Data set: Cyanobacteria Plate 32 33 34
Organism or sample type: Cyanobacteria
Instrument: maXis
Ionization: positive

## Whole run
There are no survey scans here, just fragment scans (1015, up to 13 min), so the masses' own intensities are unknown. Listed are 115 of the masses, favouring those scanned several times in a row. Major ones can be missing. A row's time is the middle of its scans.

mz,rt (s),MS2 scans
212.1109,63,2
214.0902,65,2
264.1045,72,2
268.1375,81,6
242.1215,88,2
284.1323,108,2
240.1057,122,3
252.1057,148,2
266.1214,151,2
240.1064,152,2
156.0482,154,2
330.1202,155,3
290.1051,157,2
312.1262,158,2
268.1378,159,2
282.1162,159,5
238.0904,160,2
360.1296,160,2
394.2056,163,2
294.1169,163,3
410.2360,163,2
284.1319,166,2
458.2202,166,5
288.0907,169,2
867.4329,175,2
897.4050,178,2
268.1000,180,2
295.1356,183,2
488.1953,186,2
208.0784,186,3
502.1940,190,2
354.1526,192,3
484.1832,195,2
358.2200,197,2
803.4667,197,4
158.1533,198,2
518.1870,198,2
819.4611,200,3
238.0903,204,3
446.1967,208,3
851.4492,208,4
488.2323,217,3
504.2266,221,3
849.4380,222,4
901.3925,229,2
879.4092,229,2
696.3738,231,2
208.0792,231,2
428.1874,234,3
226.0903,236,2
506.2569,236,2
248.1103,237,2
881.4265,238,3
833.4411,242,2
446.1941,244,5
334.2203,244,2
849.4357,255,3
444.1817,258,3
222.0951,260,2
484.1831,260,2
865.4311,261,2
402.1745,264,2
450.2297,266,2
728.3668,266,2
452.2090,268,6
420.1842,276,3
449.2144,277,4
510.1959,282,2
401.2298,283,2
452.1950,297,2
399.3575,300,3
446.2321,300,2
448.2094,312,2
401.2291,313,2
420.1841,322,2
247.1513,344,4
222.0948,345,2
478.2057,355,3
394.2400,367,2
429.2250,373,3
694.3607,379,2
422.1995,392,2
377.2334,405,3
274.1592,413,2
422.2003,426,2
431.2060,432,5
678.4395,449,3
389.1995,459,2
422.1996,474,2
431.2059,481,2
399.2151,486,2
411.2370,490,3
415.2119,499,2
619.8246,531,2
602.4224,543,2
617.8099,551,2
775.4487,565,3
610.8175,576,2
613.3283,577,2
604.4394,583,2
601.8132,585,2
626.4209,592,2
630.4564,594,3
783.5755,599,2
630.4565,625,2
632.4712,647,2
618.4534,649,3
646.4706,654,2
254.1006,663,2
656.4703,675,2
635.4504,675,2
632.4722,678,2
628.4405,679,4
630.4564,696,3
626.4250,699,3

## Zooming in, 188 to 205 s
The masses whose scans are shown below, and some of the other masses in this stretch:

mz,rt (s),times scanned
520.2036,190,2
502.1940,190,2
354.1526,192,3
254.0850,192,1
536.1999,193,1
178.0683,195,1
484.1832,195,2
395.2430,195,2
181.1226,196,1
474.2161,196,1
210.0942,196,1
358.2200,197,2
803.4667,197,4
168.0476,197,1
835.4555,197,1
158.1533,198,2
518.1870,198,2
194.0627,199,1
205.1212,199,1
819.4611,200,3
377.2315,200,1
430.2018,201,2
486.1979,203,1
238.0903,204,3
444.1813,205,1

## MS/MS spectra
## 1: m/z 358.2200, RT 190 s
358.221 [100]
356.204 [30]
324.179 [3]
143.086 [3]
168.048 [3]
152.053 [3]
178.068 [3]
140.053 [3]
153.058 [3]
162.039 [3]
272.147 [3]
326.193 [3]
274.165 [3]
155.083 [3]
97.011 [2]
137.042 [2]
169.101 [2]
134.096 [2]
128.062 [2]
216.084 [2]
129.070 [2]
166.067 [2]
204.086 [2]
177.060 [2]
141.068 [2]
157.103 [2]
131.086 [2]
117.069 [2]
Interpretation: Fragments with one fitting formula: 169.101 C13H13+, 143.086 C11H11+, 134.096 C9H12N+, 131.086 C10H11+, 129.070 C10H9+, 117.069 C9H9+. Ranked ion formulas (unconfirmed): C22H32NOS+, score 0.24. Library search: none.

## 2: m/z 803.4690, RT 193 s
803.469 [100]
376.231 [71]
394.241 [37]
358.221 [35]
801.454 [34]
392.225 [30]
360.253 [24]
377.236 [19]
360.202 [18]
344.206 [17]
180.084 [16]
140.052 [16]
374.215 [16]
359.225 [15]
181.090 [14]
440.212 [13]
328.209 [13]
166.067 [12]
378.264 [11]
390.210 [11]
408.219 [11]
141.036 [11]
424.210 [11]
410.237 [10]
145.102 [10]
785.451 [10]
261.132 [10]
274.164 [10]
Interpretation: Formula: undetermined. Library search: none.

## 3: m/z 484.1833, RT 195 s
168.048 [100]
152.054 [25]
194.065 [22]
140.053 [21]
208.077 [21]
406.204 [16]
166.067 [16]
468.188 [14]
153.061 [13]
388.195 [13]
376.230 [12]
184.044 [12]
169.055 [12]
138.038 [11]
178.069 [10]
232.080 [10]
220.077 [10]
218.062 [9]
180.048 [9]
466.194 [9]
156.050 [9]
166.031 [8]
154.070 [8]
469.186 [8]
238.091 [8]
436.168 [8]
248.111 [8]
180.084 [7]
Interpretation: Ranked ion formulas (unconfirmed): C19H34NO11S+, score 0.14. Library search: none.

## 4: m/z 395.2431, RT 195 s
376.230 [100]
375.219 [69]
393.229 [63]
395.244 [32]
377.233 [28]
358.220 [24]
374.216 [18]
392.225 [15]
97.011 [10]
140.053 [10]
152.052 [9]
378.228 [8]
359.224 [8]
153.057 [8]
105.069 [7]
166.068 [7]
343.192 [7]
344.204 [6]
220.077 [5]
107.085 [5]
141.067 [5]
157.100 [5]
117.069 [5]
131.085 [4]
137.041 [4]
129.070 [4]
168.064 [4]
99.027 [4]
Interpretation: Best ion formula, uncertain: C22H35O6+. A better scan would help confirm this.

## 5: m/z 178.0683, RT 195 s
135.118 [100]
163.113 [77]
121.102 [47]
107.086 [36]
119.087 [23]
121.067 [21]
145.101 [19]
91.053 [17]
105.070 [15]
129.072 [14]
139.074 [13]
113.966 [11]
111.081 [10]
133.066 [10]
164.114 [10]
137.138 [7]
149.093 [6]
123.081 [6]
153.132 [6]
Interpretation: Composition C10H12NS+; not identified further. Possibly formed in the source. Some main peaks are unassigned, so the spectrum may be mixed.

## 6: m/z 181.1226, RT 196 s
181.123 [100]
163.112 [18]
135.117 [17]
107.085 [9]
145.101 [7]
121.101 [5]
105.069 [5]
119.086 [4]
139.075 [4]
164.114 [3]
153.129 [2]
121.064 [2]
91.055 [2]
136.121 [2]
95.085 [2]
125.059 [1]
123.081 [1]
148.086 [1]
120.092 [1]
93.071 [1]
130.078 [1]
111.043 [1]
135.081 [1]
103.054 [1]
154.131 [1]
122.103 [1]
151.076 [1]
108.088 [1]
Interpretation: Formula C11H16O2, ion [M+H]+. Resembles Dihydroactinidiolide (CC1(C)CCCC2(C)OC(=O)C=C12) but not peak for peak; possibly an isomer.
Peaks: 91.055 = C7H7+ (loss of C4H10O2); 95.085 = C7H11+ (loss of C4H6O2); 105.069 = C8H9+ (loss of C3H8O2); 107.085 = C8H11+ (loss of C3H6O2); 111.043 = C6H7O2+ (loss of C5H10); 119.086 = C9H11+ (loss of C2H6O2); 121.064 = C8H9O+ (loss of C3H8O); 121.101 = C9H13+ (loss of C2H4O2); 123.081 = C8H11O+ (loss of C3H6O); 125.059 = C7H9O2+ (loss of C4H8); 135.117 = C10H15+ (loss of CH2O2); 139.075 = C8H11O2+ (loss of C3H6); 145.101 = C11H13+ (loss of 2 H2O); 163.112 = C11H15O+ (loss of H2O); 181.123 = C11H17O2+ precursor

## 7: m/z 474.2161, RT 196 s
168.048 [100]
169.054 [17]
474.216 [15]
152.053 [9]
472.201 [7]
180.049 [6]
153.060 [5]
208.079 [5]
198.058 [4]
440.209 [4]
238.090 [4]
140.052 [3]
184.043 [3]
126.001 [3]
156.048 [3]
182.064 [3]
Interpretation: Ranked ion formulas (unconfirmed): C22H36NO8S+, score 0.43. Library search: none.

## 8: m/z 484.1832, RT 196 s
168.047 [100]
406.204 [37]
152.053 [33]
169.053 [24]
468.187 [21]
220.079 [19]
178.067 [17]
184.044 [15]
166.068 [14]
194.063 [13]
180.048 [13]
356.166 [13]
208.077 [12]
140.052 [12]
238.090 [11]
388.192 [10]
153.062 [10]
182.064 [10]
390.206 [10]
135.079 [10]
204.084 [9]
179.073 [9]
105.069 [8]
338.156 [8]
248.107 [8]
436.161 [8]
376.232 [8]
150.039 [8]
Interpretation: Fragments with one fitting formula: 105.069 C8H9+. Ranked ion formulas (unconfirmed): C23H34NO6S2+, score 0.22. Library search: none.

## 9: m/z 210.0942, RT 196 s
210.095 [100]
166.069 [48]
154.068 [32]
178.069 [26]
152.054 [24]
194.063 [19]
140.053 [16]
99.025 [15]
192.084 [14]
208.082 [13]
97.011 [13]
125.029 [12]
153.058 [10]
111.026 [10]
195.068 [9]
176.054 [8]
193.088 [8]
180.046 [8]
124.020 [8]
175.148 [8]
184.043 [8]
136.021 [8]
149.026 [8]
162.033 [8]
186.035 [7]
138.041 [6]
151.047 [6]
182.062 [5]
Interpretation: Best ion formula, uncertain: C11H16NOS+.
Peaks: 97.011 = C5H5S+; 111.026 = C6H7S+ (loss of C5H9NO); 125.029 = C6H7NS+•; 136.021 = C7H6NS+ (loss of C4H10O); 192.084 = C11H14NS+ (loss of H2O); 194.063 = C10H12NOS+ (loss of CH4); 210.095 = C11H16NOS+ precursor

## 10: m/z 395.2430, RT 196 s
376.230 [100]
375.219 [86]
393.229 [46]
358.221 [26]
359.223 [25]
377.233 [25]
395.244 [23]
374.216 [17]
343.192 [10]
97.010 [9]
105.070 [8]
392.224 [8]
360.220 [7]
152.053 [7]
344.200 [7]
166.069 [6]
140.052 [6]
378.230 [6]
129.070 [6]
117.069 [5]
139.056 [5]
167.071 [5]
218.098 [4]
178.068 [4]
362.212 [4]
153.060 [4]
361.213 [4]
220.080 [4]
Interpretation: Best ion formula, uncertain: C22H35O6+. A better scan would help confirm this.

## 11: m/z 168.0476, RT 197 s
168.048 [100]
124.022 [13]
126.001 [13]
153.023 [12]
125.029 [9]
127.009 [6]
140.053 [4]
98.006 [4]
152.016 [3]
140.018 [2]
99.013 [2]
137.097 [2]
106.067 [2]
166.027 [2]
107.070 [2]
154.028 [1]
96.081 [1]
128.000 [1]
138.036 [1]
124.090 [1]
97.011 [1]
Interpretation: Composition C8H10NOS+; not identified further.
Peaks: 96.081 = C6H10N+ (loss of C2OS); 97.011 = C5H5S+ (loss of C3H5NO); 98.006 = C4H4NS+ (loss of C4H6O); 124.022 = C6H6NS+ (loss of C2H4O); 125.029 = C6H7NS+•; 126.001 = C5H4NOS+ (loss of C3H6); 127.009 = C5H5NOS+•; 152.016 = C7H6NOS+ (loss of CH4); 153.023 = C7H7NOS+•

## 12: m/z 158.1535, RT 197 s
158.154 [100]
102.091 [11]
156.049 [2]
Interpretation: Likely formula C9H19NO ([M+H]+, ion C9H20NO+). A better scan would help confirm this.
Peaks: 102.091 = C5H12NO+ (loss of C4H8); 158.154 = C9H20NO+ precursor

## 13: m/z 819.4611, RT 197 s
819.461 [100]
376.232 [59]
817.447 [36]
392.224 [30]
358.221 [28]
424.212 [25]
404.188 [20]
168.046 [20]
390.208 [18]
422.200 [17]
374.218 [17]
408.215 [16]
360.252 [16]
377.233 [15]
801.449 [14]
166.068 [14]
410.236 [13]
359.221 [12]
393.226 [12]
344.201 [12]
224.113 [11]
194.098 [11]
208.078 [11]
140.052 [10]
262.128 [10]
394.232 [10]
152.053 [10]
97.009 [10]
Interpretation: Mass differences fit H2O to 801.449. Formula: undetermined. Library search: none.

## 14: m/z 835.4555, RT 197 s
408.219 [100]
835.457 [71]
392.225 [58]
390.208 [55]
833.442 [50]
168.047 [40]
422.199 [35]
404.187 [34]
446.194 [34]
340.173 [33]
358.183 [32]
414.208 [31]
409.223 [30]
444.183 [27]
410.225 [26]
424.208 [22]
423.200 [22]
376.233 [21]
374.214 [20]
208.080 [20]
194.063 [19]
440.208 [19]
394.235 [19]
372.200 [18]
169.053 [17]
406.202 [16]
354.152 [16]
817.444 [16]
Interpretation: Mass differences fit H2O to 817.444. Formula: undetermined. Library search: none.

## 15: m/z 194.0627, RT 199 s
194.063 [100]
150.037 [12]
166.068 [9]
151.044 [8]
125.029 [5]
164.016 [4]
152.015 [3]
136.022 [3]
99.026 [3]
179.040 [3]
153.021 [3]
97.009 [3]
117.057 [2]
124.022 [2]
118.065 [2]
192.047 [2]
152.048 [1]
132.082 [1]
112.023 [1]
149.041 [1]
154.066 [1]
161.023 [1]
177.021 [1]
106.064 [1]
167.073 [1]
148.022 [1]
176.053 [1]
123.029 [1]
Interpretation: Mass differences fit C3H6 to 152.015. Ranked ion formulas (unconfirmed): C10H12NOS+, score 0.86. If right, neutral C10H11NOS, [M+H]+. Under C10H12NOS+: fragments: 176.053 C10H10NS+, 164.016 C8H6NOS+, 150.037 C8H8NS+, 148.022 C8H6NS+, 136.022 C7H6NS+, 124.022 C6H6NS+, 118.065 C8H8N+, 99.026 C5H7S+. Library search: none.

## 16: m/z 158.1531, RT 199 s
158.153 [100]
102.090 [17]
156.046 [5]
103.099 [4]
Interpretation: Best ion formula, uncertain: C9H20NO+. A better scan would help confirm this.

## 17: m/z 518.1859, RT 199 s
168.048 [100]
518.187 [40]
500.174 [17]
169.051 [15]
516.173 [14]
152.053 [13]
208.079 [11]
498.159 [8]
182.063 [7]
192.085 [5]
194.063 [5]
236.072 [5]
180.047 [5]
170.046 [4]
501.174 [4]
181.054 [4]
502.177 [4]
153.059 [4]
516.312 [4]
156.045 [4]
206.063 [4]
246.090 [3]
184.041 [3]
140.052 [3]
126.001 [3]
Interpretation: Mass differences fit H2O to 500.174. Formula: undetermined. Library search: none.

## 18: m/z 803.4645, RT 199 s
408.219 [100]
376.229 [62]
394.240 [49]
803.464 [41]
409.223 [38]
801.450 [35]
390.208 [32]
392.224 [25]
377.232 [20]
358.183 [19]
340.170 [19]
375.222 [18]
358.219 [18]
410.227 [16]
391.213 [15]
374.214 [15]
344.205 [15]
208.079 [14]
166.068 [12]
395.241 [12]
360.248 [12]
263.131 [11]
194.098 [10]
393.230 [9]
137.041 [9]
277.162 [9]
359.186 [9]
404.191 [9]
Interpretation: Formula: undetermined. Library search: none.

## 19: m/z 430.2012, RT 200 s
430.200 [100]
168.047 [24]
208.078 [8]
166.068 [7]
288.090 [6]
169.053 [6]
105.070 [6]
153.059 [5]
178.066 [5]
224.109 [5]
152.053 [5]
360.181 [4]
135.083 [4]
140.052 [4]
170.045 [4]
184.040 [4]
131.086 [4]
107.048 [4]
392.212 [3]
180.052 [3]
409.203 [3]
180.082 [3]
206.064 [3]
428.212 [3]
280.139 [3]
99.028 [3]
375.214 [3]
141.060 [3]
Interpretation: Best ion formula, uncertain: C22H33NNaO4S+. This ion alone may not settle the call.
Peaks: 105.070 = C8H9+; 107.048 = C5H8NaO+; 131.086 = C10H11+; 170.045 = C7H8NO4+; 206.064 = C11H12NOS+; 430.200 = C22H33NNaO4S+ precursor

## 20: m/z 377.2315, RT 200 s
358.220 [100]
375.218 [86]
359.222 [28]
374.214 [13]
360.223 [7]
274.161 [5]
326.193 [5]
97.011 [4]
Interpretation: Best ion formula, uncertain: C20H34NaO5+. A better scan would help confirm this.

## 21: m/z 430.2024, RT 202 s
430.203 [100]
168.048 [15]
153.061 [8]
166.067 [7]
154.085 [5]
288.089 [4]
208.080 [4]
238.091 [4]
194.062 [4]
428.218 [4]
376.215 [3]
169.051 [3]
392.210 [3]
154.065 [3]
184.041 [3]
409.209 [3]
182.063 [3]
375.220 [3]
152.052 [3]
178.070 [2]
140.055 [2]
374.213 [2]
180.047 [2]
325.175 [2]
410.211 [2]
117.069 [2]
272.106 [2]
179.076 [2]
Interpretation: Best ion formula, uncertain: C22H33NNaO4S+. This ion alone may not settle the call.
Peaks: 154.085 = C8H12NO2+; 179.076 = C10H13NS+•; 180.047 = C9H10NOS+; 182.063 = C9H12NOS+; 184.041 = C6H11NNaO2S+; 194.062 = C8H13NNaOS+; 238.091 = C12H16NO2S+; 272.106 = C14H19NNaOS+; 430.203 = C22H33NNaO4S+ precursor

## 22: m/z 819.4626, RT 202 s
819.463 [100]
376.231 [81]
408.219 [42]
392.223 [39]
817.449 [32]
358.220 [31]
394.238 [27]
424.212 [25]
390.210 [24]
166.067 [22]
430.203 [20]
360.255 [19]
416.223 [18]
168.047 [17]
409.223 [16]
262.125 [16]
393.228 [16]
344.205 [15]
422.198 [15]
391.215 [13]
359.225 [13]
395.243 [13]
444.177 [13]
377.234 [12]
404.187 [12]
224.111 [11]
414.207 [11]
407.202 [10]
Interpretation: Formula: undetermined. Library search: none.

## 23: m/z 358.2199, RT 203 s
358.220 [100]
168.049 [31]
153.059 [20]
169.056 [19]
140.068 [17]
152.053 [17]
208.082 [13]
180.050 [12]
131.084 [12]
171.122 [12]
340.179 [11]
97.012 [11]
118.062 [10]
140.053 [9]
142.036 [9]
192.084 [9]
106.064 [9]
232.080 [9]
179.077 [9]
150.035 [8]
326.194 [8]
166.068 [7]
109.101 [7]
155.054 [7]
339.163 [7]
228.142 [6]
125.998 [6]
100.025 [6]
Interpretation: Best ion formula, uncertain: C22H32NOS+. Possibly formed in the source.

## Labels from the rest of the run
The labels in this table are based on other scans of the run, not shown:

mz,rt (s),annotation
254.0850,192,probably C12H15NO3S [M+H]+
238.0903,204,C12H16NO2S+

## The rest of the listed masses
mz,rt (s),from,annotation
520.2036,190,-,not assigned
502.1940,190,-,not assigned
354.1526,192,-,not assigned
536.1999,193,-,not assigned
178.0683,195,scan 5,probably C10H12NS+ (the spectrum may be mixed)
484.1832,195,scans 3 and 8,not assigned
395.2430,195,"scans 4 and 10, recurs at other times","tentatively C22H35O6+ (perhaps background, or a peak's tail)"
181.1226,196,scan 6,"tentatively Dihydroactinidiolide or an isomer, C11H16O2 [M+H]+"
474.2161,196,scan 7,not assigned
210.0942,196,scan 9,tentatively C11H16NOS+
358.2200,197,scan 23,tentatively C22H32NOS+
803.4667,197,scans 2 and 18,not assigned
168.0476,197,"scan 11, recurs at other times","C8H10NOS+ (perhaps background, or a peak's tail)"
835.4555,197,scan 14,not assigned
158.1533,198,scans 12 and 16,probably C9H19NO [M+H]+
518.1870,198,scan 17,not assigned
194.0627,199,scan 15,not assigned
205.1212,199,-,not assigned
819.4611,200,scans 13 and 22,not assigned
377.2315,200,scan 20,tentatively C20H34NaO5+
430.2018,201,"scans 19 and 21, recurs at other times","tentatively C22H33NNaO4S+ (perhaps background, or a peak's tail)"
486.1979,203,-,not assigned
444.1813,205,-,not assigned